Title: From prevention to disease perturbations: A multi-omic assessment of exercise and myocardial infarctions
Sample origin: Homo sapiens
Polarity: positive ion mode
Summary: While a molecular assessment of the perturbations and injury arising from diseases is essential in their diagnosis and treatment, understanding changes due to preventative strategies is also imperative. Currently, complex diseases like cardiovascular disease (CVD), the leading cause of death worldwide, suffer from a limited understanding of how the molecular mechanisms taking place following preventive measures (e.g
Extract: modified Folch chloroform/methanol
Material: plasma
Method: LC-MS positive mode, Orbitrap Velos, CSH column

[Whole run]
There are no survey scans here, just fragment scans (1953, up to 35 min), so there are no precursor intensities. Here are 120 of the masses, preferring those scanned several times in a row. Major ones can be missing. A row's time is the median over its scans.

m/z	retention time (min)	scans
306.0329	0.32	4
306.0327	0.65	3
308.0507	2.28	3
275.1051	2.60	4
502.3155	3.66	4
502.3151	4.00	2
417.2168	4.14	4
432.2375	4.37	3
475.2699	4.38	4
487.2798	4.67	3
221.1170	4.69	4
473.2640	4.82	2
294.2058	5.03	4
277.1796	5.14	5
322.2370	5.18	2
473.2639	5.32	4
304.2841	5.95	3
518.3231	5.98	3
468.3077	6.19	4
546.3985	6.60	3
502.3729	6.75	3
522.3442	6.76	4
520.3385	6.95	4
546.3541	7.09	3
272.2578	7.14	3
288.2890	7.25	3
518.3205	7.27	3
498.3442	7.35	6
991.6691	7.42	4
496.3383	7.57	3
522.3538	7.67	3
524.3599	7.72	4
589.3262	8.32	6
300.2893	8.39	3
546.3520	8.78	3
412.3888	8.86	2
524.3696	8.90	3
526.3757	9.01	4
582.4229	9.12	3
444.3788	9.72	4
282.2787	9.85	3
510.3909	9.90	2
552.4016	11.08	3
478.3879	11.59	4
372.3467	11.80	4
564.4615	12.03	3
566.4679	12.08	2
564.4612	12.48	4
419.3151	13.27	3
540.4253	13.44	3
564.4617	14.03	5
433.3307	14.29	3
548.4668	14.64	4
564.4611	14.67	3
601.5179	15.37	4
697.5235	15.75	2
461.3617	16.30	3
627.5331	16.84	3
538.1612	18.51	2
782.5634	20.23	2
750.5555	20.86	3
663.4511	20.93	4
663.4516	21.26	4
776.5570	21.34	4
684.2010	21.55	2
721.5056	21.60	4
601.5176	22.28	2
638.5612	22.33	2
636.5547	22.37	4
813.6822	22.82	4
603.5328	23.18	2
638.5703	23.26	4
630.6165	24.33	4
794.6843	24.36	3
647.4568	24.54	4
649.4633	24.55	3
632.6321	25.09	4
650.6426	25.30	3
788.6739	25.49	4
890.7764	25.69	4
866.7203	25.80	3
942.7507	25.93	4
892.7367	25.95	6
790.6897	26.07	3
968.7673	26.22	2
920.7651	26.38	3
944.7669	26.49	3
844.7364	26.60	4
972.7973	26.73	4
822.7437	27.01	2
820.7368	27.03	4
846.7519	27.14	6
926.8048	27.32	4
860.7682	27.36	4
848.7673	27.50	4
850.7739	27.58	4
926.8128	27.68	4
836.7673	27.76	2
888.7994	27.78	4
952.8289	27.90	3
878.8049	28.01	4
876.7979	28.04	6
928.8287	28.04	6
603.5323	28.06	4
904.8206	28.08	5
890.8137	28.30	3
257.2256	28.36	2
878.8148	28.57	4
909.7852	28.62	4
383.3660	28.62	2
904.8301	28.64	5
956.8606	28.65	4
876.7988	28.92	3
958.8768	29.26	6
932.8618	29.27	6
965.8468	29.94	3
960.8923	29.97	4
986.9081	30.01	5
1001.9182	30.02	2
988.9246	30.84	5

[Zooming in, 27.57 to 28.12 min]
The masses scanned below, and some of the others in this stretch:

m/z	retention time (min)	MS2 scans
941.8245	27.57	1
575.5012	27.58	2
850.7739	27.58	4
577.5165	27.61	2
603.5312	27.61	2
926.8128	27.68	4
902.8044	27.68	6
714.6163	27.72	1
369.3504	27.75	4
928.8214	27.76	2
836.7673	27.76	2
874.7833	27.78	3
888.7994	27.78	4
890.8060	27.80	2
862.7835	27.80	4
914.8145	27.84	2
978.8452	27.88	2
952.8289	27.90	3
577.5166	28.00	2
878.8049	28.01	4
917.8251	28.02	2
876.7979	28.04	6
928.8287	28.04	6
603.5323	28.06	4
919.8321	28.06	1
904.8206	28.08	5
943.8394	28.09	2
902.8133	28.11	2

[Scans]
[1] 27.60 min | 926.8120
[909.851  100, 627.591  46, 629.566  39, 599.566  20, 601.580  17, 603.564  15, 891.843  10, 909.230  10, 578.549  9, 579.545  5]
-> Composition C59H108NO6+; not identified further. A better scan would help confirm this.

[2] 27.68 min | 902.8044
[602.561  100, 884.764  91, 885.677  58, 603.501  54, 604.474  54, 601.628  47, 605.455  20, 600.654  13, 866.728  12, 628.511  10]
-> Best ion formula, uncertain: C57H106NO6+. What was isolated is the M+2 isotope of that ion.

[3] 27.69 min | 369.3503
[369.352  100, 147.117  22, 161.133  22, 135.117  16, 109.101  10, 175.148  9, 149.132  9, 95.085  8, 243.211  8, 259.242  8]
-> Composition C27H45+; not identified further. Likely class: Steroids and steroid derivatives.
Peak formulas, by exact mass:
  95.085 = C7H11+
  109.101 = C8H13+
  135.117 = C10H15+
  147.117 = C11H15+
  149.132 = C11H17+
  161.133 = C12H17+
  175.148 = C13H19+
  243.211 = C18H27+
  259.242 = C19H31+
  369.352 = C27H45+ (precursor)

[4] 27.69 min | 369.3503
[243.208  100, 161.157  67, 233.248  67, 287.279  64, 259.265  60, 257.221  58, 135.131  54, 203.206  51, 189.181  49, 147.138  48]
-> Composition C27H45+; not identified further. A better scan would help confirm this. Some main peaks are unassigned, so the spectrum may be mixed.

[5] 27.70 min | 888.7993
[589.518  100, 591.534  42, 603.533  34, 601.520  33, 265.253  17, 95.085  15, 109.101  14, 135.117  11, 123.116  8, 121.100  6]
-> [M+NH4]+ of TG 53:3, C56H102O6 (rule-based lipid annotation).
Peak formulas, by exact mass:
  95.085 = C7H11+
  109.101 = C8H13+
  121.100 = C9H13+
  123.116 = C9H15+
  135.117 = C10H15+
  265.253 = C18H33O+
  589.518 = C38H69O4+
  591.534 = C38H71O4+
  601.520 = C39H69O4+
  603.533 = C39H71O4+

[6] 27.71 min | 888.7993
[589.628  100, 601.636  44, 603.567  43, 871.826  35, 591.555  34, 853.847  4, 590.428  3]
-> Best ion formula, uncertain: C56H106NO6+. Likely class: Glycerolipids. A better scan would help confirm this.
Peak formulas, by exact mass:
  589.628 = C41H81O+

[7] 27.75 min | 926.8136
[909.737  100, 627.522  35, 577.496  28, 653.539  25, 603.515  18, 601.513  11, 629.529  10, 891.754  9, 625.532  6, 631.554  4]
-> Composition C59H108NO6+; not identified further. A better scan would help confirm this. Some main peaks are unassigned, so the spectrum may be mixed.

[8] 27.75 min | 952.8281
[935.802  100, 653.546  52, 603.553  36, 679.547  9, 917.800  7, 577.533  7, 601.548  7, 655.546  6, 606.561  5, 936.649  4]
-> Likely formula C61H106O6 ([M+NH4]+, ion C61H110NO6+). Likely class: Glycerolipids. A better scan would help confirm this.
Peak formulas, by exact mass:
  577.533 = C41H69O+
  603.553 = C36H75O6+
  606.561 = C42H72NO+
  935.802 = C61H107O6+ loss of NH3

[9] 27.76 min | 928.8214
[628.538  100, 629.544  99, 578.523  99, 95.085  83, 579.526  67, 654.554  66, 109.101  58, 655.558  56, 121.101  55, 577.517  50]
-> Composition C59H108NO6+; not identified further. Likely class: Glycerolipids. What was isolated is the M+2 isotope of that ion.

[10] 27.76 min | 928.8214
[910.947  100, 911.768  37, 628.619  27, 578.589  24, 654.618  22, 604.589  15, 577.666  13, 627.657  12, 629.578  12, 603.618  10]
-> Best ion formula, uncertain: C59H108NO6+. What was isolated is the M+2 isotope of that ion.

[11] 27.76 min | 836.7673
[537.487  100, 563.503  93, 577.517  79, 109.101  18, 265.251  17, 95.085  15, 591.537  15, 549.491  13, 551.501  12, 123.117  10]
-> Lipid: TG 49:1 (C52H98O6, [M+NH4]+).
Peak formulas, by exact mass:
  95.085 = C7H11+
  109.101 = C8H13+
  123.117 = C9H15+
  265.251 = C18H33O+
  537.487 = C34H65O4+
  551.501 = C35H67O4+
  563.503 = C36H67O4+
  577.517 = C37H69O4+
  591.537 = C38H71O4+

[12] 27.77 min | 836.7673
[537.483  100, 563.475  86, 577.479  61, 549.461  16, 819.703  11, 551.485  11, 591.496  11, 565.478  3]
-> Composition C52H102NO6+; not identified further. A better scan would help confirm this. Some main peaks are unassigned, so the spectrum may be mixed.

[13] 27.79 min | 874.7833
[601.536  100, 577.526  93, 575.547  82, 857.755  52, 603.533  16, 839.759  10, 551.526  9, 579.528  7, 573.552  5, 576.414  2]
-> Composition C55H104NO6+; not identified further.

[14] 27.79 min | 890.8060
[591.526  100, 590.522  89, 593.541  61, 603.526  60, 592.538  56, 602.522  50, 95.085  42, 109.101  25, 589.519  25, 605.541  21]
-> Best ion formula, uncertain: C56H106NO6+. What was isolated is the M+2 isotope of that ion.

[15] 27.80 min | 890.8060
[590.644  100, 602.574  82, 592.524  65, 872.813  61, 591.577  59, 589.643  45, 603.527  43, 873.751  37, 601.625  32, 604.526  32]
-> Composition C56H106NO6+; not identified further. What was isolated is the M+2 isotope of that ion.

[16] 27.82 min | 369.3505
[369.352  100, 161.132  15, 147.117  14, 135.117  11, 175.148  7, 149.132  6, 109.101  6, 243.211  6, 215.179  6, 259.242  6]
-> Composition C27H45+; not identified further. Likely class: Steroids and steroid derivatives.
Peak formulas, by exact mass:
  109.101 = C8H13+
  135.117 = C10H15+
  147.117 = C11H15+
  149.132 = C11H17+
  161.132 = C12H17+
  175.148 = C13H19+
  215.179 = C16H23+
  243.211 = C18H27+
  259.242 = C19H31+
  369.352 = C27H45+ (precursor)

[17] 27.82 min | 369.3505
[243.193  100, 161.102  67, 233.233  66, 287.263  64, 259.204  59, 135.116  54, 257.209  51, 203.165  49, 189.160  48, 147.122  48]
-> Best ion formula, uncertain: C27H45+. A better scan would help confirm this. Some main peaks are unassigned, so the spectrum may be mixed.

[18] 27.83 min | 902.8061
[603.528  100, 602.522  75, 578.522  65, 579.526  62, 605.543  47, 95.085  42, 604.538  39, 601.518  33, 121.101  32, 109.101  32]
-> Composition C57H106NO6+; not identified further. What was isolated is the M+2 isotope of that ion.

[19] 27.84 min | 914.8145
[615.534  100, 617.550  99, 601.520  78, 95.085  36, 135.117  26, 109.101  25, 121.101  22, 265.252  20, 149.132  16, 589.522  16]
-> triacylglycerol; TG 55:4; C58H104O6; [M+NH4]+.
Peak formulas, by exact mass:
  95.085 = C7H11+
  109.101 = C8H13+
  121.101 = C9H13+
  135.117 = C10H15+
  149.132 = C11H17+
  265.252 = C18H33O+
  589.522 = C38H69O4+
  601.520 = C39H69O4+
  615.534 = C40H71O4+
  617.550 = C40H73O4+

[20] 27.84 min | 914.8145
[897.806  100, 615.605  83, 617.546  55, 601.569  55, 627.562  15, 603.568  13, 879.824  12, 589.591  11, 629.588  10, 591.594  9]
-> Composition C58H108NO6+; not identified further.

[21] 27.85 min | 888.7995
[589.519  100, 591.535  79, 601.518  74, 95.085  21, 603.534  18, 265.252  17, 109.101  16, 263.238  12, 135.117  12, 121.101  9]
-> Level 3: TG 53:3 | C56H102O6 | [M+NH4]+.
Peak formulas, by exact mass:
  95.085 = C7H11+
  109.101 = C8H13+
  121.101 = C9H13+
  135.117 = C10H15+
  263.238 = C18H31O+
  265.252 = C18H33O+
  589.519 = C38H69O4+
  591.535 = C38H71O4+
  601.518 = C39H69O4+
  603.534 = C39H71O4+

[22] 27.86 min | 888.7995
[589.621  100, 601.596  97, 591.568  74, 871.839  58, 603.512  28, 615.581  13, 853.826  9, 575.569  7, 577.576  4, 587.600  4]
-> Best ion formula, uncertain: C56H106NO6+. A better scan would help confirm this.

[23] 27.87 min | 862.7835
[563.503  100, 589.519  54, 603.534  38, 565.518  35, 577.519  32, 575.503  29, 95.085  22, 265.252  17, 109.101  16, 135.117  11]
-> [M+NH4]+ of TG 51:2, C54H100O6 (rule-based lipid annotation).
Peak formulas, by exact mass:
  95.085 = C7H11+
  109.101 = C8H13+
  135.117 = C10H15+
  265.252 = C18H33O+
  563.503 = C36H67O4+
  565.518 = C36H69O4+
  575.503 = C37H67O4+
  577.519 = C37H69O4+
  589.519 = C38H69O4+
  603.534 = C39H71O4+

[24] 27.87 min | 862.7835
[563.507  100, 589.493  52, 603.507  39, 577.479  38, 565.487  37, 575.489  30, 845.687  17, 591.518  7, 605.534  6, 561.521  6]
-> Composition C54H104NO6+; not identified further.

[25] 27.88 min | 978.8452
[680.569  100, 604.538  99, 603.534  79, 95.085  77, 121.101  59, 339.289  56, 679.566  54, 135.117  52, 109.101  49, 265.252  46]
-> Level 3: TG 60:7 | C63H108O6 | [M+NH4]+.
Peak formulas, by exact mass:
  95.085 = C7H11+
  109.101 = C8H13+
  121.101 = C9H13+
  135.117 = C10H15+
  265.252 = C18H33O+
  339.289 = C21H39O3+
  603.534 = C39H71O4+
  679.566 = C45H75O4+

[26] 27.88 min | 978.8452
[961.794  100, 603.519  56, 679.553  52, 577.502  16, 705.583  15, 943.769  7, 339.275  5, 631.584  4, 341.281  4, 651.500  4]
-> Composition C63H112NO6+; not identified further. Likely class: Glycerolipids.
Peak formulas, by exact mass:
  603.519 = C38H69NO4+•
  631.584 = C38H79O6+
  679.553 = C44H73NO4+•
  705.583 = C47H77O4+

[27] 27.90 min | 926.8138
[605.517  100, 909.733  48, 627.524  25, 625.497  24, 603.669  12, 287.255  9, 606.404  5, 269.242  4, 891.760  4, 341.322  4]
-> Composition C59H108NO6+; not identified further. A better scan would help confirm this.

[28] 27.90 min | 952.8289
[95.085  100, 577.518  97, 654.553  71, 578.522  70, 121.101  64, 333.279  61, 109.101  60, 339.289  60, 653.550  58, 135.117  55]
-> triacylglycerol; TG 58:6; C61H106O6; [M+NH4]+.
Peak formulas, by exact mass:
  95.085 = C7H11+
  109.101 = C8H13+
  121.101 = C9H13+
  135.117 = C10H15+
  333.279 = C22H37O2+
  339.289 = C21H39O3+
  577.518 = C37H69O4+
  653.550 = C43H73O4+

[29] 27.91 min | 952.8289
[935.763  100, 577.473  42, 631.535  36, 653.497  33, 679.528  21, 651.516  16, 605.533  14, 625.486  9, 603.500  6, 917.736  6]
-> Best ion formula, uncertain: C61H110NO6+.

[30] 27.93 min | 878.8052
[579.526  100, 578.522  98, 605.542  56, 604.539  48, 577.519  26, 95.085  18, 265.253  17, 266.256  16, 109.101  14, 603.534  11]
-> Composition C55H106NO6+; not identified further. What was isolated is the M+2 isotope of that ion.

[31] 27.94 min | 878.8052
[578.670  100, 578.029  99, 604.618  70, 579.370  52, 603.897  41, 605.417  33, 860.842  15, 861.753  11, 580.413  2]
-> Best ion formula, uncertain: C55H106NO6+. What was isolated is the M+2 isotope of that ion.

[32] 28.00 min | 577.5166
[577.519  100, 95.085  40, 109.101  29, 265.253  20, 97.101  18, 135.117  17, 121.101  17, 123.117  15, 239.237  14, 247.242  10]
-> Composition C37H69O4+; not identified further. Likely class: Glycerolipids.
Peak formulas, by exact mass:
  95.085 = C7H11+
  97.101 = C7H13+
  109.101 = C8H13+
  121.101 = C9H13+
  123.117 = C9H15+
  135.117 = C10H15+
  239.237 = C16H31O+
  247.242 = C18H31+
  265.253 = C18H33O+
  577.519 = C37H69O4+ (precursor)

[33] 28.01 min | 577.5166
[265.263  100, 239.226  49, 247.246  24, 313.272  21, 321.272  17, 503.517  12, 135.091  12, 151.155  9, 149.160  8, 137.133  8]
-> Best ion formula, uncertain: C37H69O4+. Some main peaks are unassigned, so the spectrum may be mixed.

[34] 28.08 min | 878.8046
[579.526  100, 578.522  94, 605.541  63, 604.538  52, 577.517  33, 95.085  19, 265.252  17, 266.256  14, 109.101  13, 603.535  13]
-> Best ion formula, uncertain: C55H106NO6+. What was isolated is the M+2 isotope of that ion.

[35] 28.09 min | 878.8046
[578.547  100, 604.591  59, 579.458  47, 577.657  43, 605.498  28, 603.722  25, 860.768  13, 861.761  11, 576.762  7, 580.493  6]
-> Composition C55H106NO6+; not identified further. What was isolated is the M+2 isotope of that ion.

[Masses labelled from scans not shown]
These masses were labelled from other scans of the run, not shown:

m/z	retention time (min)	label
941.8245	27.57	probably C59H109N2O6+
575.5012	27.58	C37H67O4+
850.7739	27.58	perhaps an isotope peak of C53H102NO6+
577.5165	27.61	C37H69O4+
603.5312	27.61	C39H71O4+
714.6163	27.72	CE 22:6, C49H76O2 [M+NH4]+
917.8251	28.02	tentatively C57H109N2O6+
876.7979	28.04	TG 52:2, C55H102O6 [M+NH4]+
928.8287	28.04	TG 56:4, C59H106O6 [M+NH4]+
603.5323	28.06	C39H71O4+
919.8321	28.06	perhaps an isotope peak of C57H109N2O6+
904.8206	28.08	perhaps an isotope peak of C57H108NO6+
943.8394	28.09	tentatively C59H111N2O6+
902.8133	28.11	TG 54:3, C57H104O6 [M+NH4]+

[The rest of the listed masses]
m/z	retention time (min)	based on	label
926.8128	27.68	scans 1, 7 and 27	probably C59H108NO6+
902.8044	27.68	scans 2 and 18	perhaps an isotope peak of C57H106NO6+
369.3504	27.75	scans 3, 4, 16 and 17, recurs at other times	C27H45+ (perhaps background, or a peak's tail)
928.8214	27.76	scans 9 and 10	perhaps an isotope peak of C59H108NO6+
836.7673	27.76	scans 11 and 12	TG 49:1, C52H98O6 [M+NH4]+
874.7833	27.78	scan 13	probably C55H104NO6+
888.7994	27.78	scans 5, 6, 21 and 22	TG 53:3, C56H102O6 [M+NH4]+
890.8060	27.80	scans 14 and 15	perhaps an isotope peak of C56H106NO6+
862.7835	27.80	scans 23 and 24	TG 51:2, C54H100O6 [M+NH4]+
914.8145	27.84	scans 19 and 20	TG 55:4, C58H104O6 [M+NH4]+
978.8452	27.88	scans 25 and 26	TG 60:7, C63H108O6 [M+NH4]+
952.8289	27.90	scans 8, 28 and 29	TG 58:6, C61H106O6 [M+NH4]+
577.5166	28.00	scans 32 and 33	C37H69O4+
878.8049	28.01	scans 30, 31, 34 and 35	perhaps an isotope peak of C55H106NO6+